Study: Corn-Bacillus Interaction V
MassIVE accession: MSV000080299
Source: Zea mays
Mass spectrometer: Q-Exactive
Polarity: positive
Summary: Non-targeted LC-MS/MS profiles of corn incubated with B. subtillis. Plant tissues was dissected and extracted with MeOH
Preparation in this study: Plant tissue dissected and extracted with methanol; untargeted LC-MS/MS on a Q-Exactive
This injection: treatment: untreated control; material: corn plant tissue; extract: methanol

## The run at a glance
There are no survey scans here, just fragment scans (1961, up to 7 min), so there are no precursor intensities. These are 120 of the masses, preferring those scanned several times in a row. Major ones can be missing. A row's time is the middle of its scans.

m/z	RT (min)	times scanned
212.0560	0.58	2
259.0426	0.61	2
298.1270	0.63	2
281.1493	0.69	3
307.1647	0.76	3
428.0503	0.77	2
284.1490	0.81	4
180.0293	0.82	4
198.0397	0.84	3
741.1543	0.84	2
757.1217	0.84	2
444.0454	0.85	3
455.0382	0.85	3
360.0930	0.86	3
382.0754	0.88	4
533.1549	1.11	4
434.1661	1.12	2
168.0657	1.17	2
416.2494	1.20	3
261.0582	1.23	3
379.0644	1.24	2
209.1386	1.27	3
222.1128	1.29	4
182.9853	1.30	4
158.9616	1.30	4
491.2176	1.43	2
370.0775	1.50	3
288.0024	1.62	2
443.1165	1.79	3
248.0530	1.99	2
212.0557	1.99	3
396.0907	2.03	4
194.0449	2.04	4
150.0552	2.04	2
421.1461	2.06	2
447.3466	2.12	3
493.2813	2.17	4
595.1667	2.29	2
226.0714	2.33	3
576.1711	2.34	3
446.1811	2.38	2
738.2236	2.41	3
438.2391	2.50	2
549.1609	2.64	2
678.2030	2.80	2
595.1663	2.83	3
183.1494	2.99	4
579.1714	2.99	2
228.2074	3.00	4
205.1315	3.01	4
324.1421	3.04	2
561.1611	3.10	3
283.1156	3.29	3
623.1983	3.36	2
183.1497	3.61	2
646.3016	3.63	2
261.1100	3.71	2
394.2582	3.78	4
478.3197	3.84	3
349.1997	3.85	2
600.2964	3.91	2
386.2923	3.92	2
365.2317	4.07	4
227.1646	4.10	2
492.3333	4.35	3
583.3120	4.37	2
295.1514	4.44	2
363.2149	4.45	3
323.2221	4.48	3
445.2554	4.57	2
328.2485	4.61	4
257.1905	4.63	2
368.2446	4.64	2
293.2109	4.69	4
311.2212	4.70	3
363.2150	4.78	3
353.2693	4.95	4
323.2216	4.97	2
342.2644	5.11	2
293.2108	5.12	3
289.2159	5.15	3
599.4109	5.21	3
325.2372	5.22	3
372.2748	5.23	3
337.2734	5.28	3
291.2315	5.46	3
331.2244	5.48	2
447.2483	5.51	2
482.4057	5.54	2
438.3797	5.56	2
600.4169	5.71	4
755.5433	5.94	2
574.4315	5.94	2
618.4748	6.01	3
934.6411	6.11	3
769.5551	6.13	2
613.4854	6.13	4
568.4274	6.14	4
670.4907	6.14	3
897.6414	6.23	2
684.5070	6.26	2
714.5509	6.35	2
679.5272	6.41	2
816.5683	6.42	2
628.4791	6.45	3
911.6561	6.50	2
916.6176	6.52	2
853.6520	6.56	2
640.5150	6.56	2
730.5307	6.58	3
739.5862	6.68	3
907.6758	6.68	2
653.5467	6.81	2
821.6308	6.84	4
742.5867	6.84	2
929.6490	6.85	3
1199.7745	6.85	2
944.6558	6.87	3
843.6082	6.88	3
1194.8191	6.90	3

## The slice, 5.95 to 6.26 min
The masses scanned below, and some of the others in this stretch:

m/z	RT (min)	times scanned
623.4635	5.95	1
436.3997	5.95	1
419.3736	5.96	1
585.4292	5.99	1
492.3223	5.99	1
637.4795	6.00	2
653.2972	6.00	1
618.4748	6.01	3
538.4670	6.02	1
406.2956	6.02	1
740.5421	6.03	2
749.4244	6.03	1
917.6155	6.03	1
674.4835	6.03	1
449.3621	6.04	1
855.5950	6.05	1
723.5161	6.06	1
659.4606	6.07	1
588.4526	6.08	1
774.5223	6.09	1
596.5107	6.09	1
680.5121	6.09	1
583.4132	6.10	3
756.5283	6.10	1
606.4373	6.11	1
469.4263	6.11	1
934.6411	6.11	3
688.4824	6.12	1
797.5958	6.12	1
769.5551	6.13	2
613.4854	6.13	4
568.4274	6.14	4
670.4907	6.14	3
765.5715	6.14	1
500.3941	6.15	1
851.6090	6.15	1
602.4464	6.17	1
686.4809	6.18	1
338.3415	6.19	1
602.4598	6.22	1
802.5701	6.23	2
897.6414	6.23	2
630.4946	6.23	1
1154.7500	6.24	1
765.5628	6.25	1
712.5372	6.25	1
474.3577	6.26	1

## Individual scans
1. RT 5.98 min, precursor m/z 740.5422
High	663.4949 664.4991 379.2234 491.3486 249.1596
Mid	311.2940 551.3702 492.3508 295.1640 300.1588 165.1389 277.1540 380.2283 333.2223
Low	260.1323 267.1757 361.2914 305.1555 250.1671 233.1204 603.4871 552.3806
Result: Ion formula probably C38H79NO10P+. A better scan would help confirm this. Confidence 0.65.
Peak formulas, by exact mass:
m/z 267.1757 C19H23O+
m/z 305.1555 C21H21O2+
m/z 311.2940 C20H39O2+
m/z 333.2223 C24H29O+
m/z 361.2914 C27H37+
m/z 379.2234 C18H36O6P+
m/z 491.3486 C26H52O6P+
m/z 551.3702 C28H56O8P+
m/z 663.4949 C36H72O8P+ loss of C2H7NO2

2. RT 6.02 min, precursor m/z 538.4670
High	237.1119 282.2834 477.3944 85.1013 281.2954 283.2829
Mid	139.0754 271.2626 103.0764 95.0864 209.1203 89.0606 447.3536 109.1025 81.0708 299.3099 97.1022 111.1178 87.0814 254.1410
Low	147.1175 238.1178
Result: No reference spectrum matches. No confident formula. Low-mass fragments fit 147.1175 C11H15+, 111.1178 C8H15+, 103.0764 C5H11O2+, 97.1022 C7H13+, 95.0864 C7H11+, 89.0606 C4H9O2+, 87.0814 C5H11O+, 85.1013 C6H13+, 81.0708 C6H9+. Possible markers: 89.0606 (polyethylene glycol unit).

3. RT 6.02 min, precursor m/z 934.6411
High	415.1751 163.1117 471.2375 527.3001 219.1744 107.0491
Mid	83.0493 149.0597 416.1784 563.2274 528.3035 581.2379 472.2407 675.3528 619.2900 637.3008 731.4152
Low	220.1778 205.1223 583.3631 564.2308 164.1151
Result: Likely CC(C)(C)c1cc(CCC(=O)OCC(CO)(COC(=O)CCc2cc(C(C)(C)C)c(O)c(C(C)(C)C)c2)COC(=O)CCc2cc(C(C)(C)C)c(O)c(C(C)(C)C)c2)cc(C(C)(C)C)c1O (C56H84O10, [M+NH4]+). Confidence 0.75.
Ranked candidates for C56H84O10 [M+NH4]+:
CC(C)(C)c1cc(CCC(=O)OCC(CO)(COC(=O)CCc2cc(C(C)(C)C)c(O)c(C(C)(C)C)c2)COC(=O)CCc2cc(C(C)(C)C)c(O)c(C(C)(C)C)c2)cc(C(C)(C)C)c1O, p=0.75
none of these, p=0.25
Peak formulas, by exact mass:
m/z 83.0493 C5H7O+
m/z 107.0491 C7H7O+ hydroxybenzyl
m/z 149.0597 C9H9O2+
m/z 163.1117 C11H15O+
m/z 205.1223 C13H17O2+
m/z 219.1744 C15H23O+
m/z 415.1751 C23H27O7+
m/z 471.2375 C27H35O7+
m/z 527.3001 C31H43O7+
m/z 581.2379 C32H37O10+
m/z 583.3631 C35H51O7+
m/z 637.3008 C36H45O10+

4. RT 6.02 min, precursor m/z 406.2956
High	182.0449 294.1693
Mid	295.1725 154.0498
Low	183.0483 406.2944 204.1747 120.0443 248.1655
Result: Likely formula C24H39NO4 ([M+H]+, ion C24H40NO4+). Confidence 0.88.
Ranked candidates for C24H39NO4 [M+H]+:
dioctyl 5-aminobenzene-1,3-dicarboxylate, CCCCCCCCOC(=O)c1cc(N)cc(C(=O)OCCCCCCCC)c1, p=0.08
bis(2-ethylhexyl) 5-aminobenzene-1,3-dicarboxylate, CCCCC(CC)COC(=O)c1cc(N)cc(C(=O)OCC(CC)CCCC)c1, p=0.05
none of these, p=0.87
Peak formulas, by exact mass:
m/z 120.0443 C7H6NO+
m/z 154.0498 C7H8NO3+
m/z 182.0449 C8H8NO4+
m/z 204.1747 C14H22N+
m/z 294.1693 C16H24NO4+
m/z 406.2944 C24H40NO4+ (precursor)

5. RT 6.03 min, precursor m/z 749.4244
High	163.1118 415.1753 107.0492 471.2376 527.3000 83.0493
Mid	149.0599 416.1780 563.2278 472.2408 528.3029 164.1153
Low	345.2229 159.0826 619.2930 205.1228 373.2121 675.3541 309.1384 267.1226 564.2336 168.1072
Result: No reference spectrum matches. No confident formula.

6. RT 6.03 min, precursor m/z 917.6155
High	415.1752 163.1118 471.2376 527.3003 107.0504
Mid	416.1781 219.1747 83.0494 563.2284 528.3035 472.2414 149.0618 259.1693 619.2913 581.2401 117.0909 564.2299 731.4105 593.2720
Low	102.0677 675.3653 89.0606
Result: Appears at about the same time as scan 3, and together they fit one molecule, C56H84O10, as [M+NH4]+ there and [M+H]+ here. That would make the ion C56H85O10+.
Ranked candidates for C56H84O10 [M+H]+:
CC(C)(C)c1cc(CCC(=O)OCC(CO)(COC(=O)CCc2cc(C(C)(C)C)c(O)c(C(C)(C)C)c2)COC(=O)CCc2cc(C(C)(C)C)c(O)c(C(C)(C)C)c2)cc(C(C)(C)C)c1O, p=0.23
none of these, p=0.77
Peak formulas, by exact mass:
m/z 83.0494 C5H7O+
m/z 117.0909 C6H13O2+
m/z 163.1118 C11H15O+
m/z 219.1747 C15H23O+
m/z 259.1693 C17H23O2+
m/z 415.1752 C23H27O7+
m/z 471.2376 C27H35O7+
m/z 527.3003 C31H43O7+
m/z 563.2284 C32H35O9+
m/z 581.2401 C32H37O10+
m/z 593.2720 C34H41O9+
m/z 619.2913 C36H43O9+

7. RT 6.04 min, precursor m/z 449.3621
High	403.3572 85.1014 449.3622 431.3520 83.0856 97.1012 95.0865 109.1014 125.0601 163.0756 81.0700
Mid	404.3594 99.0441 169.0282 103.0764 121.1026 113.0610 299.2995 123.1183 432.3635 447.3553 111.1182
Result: Ion formula C28H49O4+; adduct and structure open. A better scan would help confirm this. Confidence 0.91.
Peak formulas, by exact mass:
m/z 81.0700 C6H9+
m/z 83.0856 C6H11+
m/z 85.1014 C6H13+
m/z 95.0865 C7H11+
m/z 97.1012 C7H13+
m/z 99.0441 C5H7O2+
m/z 103.0764 C5H11O2+
m/z 109.1014 C8H13+
m/z 125.0601 C7H9O2+
m/z 163.0756 C10H11O2+
m/z 403.3572 C27H47O2+ loss of CH2O2
m/z 431.3520 C28H47O3+ loss of H2O

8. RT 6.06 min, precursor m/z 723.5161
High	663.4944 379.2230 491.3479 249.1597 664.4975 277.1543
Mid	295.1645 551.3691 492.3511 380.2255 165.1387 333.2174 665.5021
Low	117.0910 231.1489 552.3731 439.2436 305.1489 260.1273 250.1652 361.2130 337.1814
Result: Likely formula C38H75O10P ([M+H]+, ion C38H76O10P+). A better scan would help confirm this. Confidence 0.71.
Peak formulas, by exact mass:
m/z 117.0910 C6H13O2+
m/z 333.2174 C17H34O4P+
m/z 337.1814 C22H25O3+
m/z 361.2130 C18H34O5P+
m/z 379.2230 C18H36O6P+
m/z 439.2436 C20H40O8P+
m/z 491.3479 C26H52O6P+
m/z 551.3691 C28H56O8P+
m/z 663.4944 C36H72O8P+ loss of C2H4O2

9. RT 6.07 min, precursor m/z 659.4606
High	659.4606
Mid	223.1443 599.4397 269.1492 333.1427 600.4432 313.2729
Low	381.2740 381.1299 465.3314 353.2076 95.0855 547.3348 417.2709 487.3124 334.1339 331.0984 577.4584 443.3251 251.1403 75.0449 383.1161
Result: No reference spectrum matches. No confident formula. Precursor loses C2H4O2 to 599.4397. Low-mass fragments fit 95.0855 C7H11+, 75.0449 C3H7O2+.

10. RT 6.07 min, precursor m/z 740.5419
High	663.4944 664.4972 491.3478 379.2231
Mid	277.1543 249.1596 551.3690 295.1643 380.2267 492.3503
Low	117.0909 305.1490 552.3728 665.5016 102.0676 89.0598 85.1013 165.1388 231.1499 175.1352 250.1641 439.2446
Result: Appears at about the same time as scan 8, and the two masses fit one molecule, C38H75O10P, as [M+H]+ there and [M+NH4]+ here. Without that clue: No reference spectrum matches. No confident formula. Low-mass fragments fit 165.1388 C10H17N2+, 89.0598 C4H9O2+, 85.1013 C6H13+.

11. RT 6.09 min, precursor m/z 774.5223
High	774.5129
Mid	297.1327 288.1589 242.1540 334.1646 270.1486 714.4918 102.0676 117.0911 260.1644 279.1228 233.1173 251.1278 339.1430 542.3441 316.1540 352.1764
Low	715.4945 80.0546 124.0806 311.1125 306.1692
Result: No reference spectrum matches. No confident formula.

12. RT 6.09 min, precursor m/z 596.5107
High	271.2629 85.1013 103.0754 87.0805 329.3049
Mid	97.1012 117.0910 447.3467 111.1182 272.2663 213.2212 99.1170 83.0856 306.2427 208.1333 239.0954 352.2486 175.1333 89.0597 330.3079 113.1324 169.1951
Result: Likely formula C32H66O8 ([M+NH4]+, ion C32H70NO8+). Confidence 0.87.
Peak formulas, by exact mass:
m/z 83.0856 C6H11+
m/z 85.1013 C6H13+
m/z 87.0805 C5H11O+
m/z 97.1012 C7H13+
m/z 99.1170 C7H15+
m/z 103.0754 C5H11O2+
m/z 113.1324 C8H17+
m/z 117.0910 C6H13O2+
m/z 169.1951 C12H25+
m/z 175.1333 C9H19O3+
m/z 208.1333 C12H18NO2+
m/z 213.2212 C14H29O+
m/z 271.2629 C17H35O2+
m/z 306.2427 C19H32NO2+

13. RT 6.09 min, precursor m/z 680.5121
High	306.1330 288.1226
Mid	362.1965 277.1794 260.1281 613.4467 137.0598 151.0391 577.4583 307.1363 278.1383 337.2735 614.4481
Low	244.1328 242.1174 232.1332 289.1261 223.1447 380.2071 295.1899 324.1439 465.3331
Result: Ion formula probably C39H70NO8+. A better scan would help confirm this. Confidence 0.70.
Peak formulas, by exact mass:
m/z 137.0598 C8H9O2+
m/z 151.0391 C8H7O3+
m/z 232.1332 C14H18NO2+
m/z 242.1174 C15H16NO2+
m/z 244.1328 C15H18NO2+
m/z 260.1281 C15H18NO3+
m/z 277.1794 C17H25O3+
m/z 278.1383 C15H20NO4+
m/z 288.1226 C16H18NO4+
m/z 295.1899 C17H27O4+
m/z 306.1330 C16H20NO5+
m/z 324.1439 C16H22NO6+
m/z 337.2735 C21H37O3+
m/z 362.1965 C20H28NO5+
m/z 380.2071 C20H30NO6+
m/z 613.4467 C38H61O6+

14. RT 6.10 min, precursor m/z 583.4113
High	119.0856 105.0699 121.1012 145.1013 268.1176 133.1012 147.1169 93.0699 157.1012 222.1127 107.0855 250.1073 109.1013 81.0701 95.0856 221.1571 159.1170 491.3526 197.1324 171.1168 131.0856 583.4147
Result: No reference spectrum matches. Tentative formulas, best first: C35H55N2O5+ 0.19. Low-mass fragments fit 171.1168 C13H15+, 159.1170 C12H15+, 157.1012 C12H13+, 147.1169 C11H15+, 145.1013 C11H13+, 133.1012 C10H13+, 131.0856 C10H11+, 121.1012 C9H13+, 119.0856 C9H11+, 109.1013 C8H13+, 107.0855 C8H11+, 105.0699 C8H9+, 95.0856 C7H11+, 93.0699 C7H9+, 81.0701 C6H9+.

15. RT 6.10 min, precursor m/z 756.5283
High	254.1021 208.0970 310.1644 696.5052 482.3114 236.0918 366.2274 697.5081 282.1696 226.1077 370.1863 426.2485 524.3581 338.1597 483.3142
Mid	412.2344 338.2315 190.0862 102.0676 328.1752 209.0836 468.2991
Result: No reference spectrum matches. Tentative formulas, best first: C41H74NO11+ 0.31. Precursor loses C2H4O2 to 696.5052.

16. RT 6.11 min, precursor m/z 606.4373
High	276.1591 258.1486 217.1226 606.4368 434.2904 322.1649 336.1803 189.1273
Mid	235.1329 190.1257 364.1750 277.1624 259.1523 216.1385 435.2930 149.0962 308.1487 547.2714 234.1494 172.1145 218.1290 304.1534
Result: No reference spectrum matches. No confident formula.

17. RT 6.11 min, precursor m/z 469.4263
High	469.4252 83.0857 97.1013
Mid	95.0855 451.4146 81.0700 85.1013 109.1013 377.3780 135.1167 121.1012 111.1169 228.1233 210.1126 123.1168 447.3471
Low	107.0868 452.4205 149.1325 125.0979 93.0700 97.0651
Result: A weak lead: MG 26:1, C29H56O4, [M+H]+. Confidence 0.52.
Peak formulas, by exact mass:
m/z 81.0700 C6H9+
m/z 83.0857 C6H11+
m/z 85.1013 C6H13+
m/z 93.0700 C7H9+
m/z 95.0855 C7H11+
m/z 97.0651 C6H9O+
m/z 97.1013 C7H13+
m/z 109.1013 C8H13+
m/z 111.1169 C8H15+
m/z 121.1012 C9H13+
m/z 123.1168 C9H15+
m/z 135.1167 C10H15+
m/z 149.1325 C11H17+
m/z 377.3780 C26H49O+ loss of C3H8O3
m/z 451.4146 C29H55O3+ loss of H2O
m/z 469.4252 C29H57O4+ (precursor)

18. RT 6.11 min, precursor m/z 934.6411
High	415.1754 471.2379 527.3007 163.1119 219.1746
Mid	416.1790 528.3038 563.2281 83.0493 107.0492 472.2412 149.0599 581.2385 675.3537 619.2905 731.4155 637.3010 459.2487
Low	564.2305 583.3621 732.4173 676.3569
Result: Likely CC(C)(C)c1cc(CCC(=O)OCC(CO)(COC(=O)CCc2cc(C(C)(C)C)c(O)c(C(C)(C)C)c2)COC(=O)CCc2cc(C(C)(C)C)c(O)c(C(C)(C)C)c2)cc(C(C)(C)C)c1O (C56H84O10, [M+NH4]+). Confidence 0.75.
Ranked candidates for C56H84O10 [M+NH4]+:
CC(C)(C)c1cc(CCC(=O)OCC(CO)(COC(=O)CCc2cc(C(C)(C)C)c(O)c(C(C)(C)C)c2)COC(=O)CCc2cc(C(C)(C)C)c(O)c(C(C)(C)C)c2)cc(C(C)(C)C)c1O, p=0.75
none of these, p=0.25
Peak formulas, by exact mass:
m/z 83.0493 C5H7O+
m/z 107.0492 C7H7O+ hydroxybenzyl
m/z 149.0599 C9H9O2+
m/z 163.1119 C11H15O+
m/z 219.1746 C15H23O+
m/z 415.1754 C23H27O7+
m/z 459.2487 C22H37NO9+•
m/z 471.2379 C27H35O7+
m/z 527.3007 C31H43O7+
m/z 581.2385 C32H37O10+
m/z 583.3621 C35H51O7+
m/z 637.3010 C36H45O10+

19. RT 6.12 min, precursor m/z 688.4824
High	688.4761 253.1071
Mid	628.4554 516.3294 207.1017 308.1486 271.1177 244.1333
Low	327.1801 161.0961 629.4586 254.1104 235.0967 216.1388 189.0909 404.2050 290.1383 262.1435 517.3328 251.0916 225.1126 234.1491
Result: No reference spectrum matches. Tentative formulas, best first: C40H66NO8+ 0.11.

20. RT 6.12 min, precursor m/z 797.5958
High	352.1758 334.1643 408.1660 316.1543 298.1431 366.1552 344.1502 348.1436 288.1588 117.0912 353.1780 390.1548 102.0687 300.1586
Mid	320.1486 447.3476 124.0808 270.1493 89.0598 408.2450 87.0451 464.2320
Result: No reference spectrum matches. No confident formula. Low-mass fragments fit 89.0598 C4H9O2+, 87.0451 C4H7O2+. Possible markers: 89.0598 (polyethylene glycol unit).

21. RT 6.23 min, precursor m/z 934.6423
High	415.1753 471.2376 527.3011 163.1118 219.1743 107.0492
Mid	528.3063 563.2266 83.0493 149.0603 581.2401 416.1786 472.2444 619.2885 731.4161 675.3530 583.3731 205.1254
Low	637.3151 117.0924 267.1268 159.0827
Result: Likely CC(C)(C)c1cc(CCC(=O)OCC(CO)(COC(=O)CCc2cc(C(C)(C)C)c(O)c(C(C)(C)C)c2)COC(=O)CCc2cc(C(C)(C)C)c(O)c(C(C)(C)C)c2)cc(C(C)(C)C)c1O (C56H84O10, [M+NH4]+). Confidence 0.74.
Ranked candidates for C56H84O10 [M+NH4]+:
CC(C)(C)c1cc(CCC(=O)OCC(CO)(COC(=O)CCc2cc(C(C)(C)C)c(O)c(C(C)(C)C)c2)COC(=O)CCc2cc(C(C)(C)C)c(O)c(C(C)(C)C)c2)cc(C(C)(C)C)c1O, p=0.74
none of these, p=0.26
Peak formulas, by exact mass:
m/z 83.0493 C5H7O+
m/z 107.0492 C7H7O+ hydroxybenzyl
m/z 149.0603 C9H9O2+
m/z 163.1118 C11H15O+
m/z 219.1743 C15H23O+
m/z 415.1753 C23H27O7+
m/z 471.2376 C27H35O7+
m/z 472.2444 C27H36O7+•
m/z 527.3011 C31H43O7+
m/z 581.2401 C32H37O10+
m/z 583.3731 C31H53NO9+•

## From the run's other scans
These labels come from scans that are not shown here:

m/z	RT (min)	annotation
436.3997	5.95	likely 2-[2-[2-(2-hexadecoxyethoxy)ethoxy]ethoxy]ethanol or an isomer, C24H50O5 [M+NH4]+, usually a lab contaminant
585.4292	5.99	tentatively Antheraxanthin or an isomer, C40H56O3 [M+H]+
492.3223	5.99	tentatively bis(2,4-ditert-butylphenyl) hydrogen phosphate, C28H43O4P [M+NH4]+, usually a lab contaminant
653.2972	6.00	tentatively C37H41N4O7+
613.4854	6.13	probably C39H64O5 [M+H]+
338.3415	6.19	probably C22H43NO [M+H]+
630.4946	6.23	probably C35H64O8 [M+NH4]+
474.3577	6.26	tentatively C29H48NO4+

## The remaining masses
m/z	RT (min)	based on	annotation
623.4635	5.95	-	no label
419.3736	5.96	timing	probably [M+H]+ of the molecule that gives 436.3997 (C24H50O5), usually a lab contaminant
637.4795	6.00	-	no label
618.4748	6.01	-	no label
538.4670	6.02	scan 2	no label
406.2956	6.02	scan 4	probably C24H39NO4 [M+H]+
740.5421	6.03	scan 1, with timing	probably [M+NH4]+ of the molecule that gives 723.5161 (C38H75O10P)
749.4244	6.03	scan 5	no label
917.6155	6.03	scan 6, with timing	probably [M+H]+ of the molecule that gives 934.6411 (C56H84O10), usually a lab contaminant
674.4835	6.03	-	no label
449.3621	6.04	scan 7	probably C28H49O4+
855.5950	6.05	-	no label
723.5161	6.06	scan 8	probably C38H75O10P [M+H]+
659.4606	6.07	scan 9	no label
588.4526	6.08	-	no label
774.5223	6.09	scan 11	no label
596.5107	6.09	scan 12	probably C32H66O8 [M+NH4]+, in a PEG-type series, so probably a contaminant
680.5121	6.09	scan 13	tentatively C39H70NO8+
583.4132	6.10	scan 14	no label
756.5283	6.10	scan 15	no label
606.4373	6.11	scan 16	no label
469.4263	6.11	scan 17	tentatively MG 26:1, C29H56O4 [M+H]+
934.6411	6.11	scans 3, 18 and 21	likely CC(C)(C)c1cc(CCC(=O)OCC(CO)(COC(=O)CCc2cc(C(C)(C)C)c(O)c(C(C)(C)C)c2)COC(=O)CCc2cc(C(C)(C)C)c(O)c(C(C)(C)C)c2)cc(C(C)(C)C)c1O, C56H84O10 [M+NH4]+, usually a lab contaminant
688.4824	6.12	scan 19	no label
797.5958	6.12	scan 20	no label
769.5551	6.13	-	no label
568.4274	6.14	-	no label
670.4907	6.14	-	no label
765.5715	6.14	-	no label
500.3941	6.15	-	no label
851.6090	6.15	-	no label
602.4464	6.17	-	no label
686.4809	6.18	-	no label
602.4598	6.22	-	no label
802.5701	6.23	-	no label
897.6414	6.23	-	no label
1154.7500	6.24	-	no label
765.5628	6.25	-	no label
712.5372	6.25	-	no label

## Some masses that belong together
- At 5.95 min, 2 masses probably come from one molecule, likely 2-[2-[2-(2-hexadecoxyethoxy)ethoxy]ethoxy]ethanol or an isomer (C24H50O5), usually a lab contaminant: 436.3997 [M+NH4]+ and 419.3736 [M+H]+.
- At 6.06 min, 2 masses probably come from one molecule, C38H75O10P: 723.5161 [M+H]+ and 740.5421 [M+NH4]+.
- At 6.11 min, 2 masses probably come from one molecule, likely CC(C)(C)c1cc(CCC(=O)OCC(CO)(COC(=O)CCc2cc(C(C)(C)C)c(O)c(C(C)(C)C)c2)COC(=O)CCc2cc(C(C)(C)C)c(O)c(C(C)(C)C)c2)cc(C(C)(C)C)c1O (C56H84O10), usually a lab contaminant: 934.6411 [M+NH4]+ and 917.6155 [M+H]+.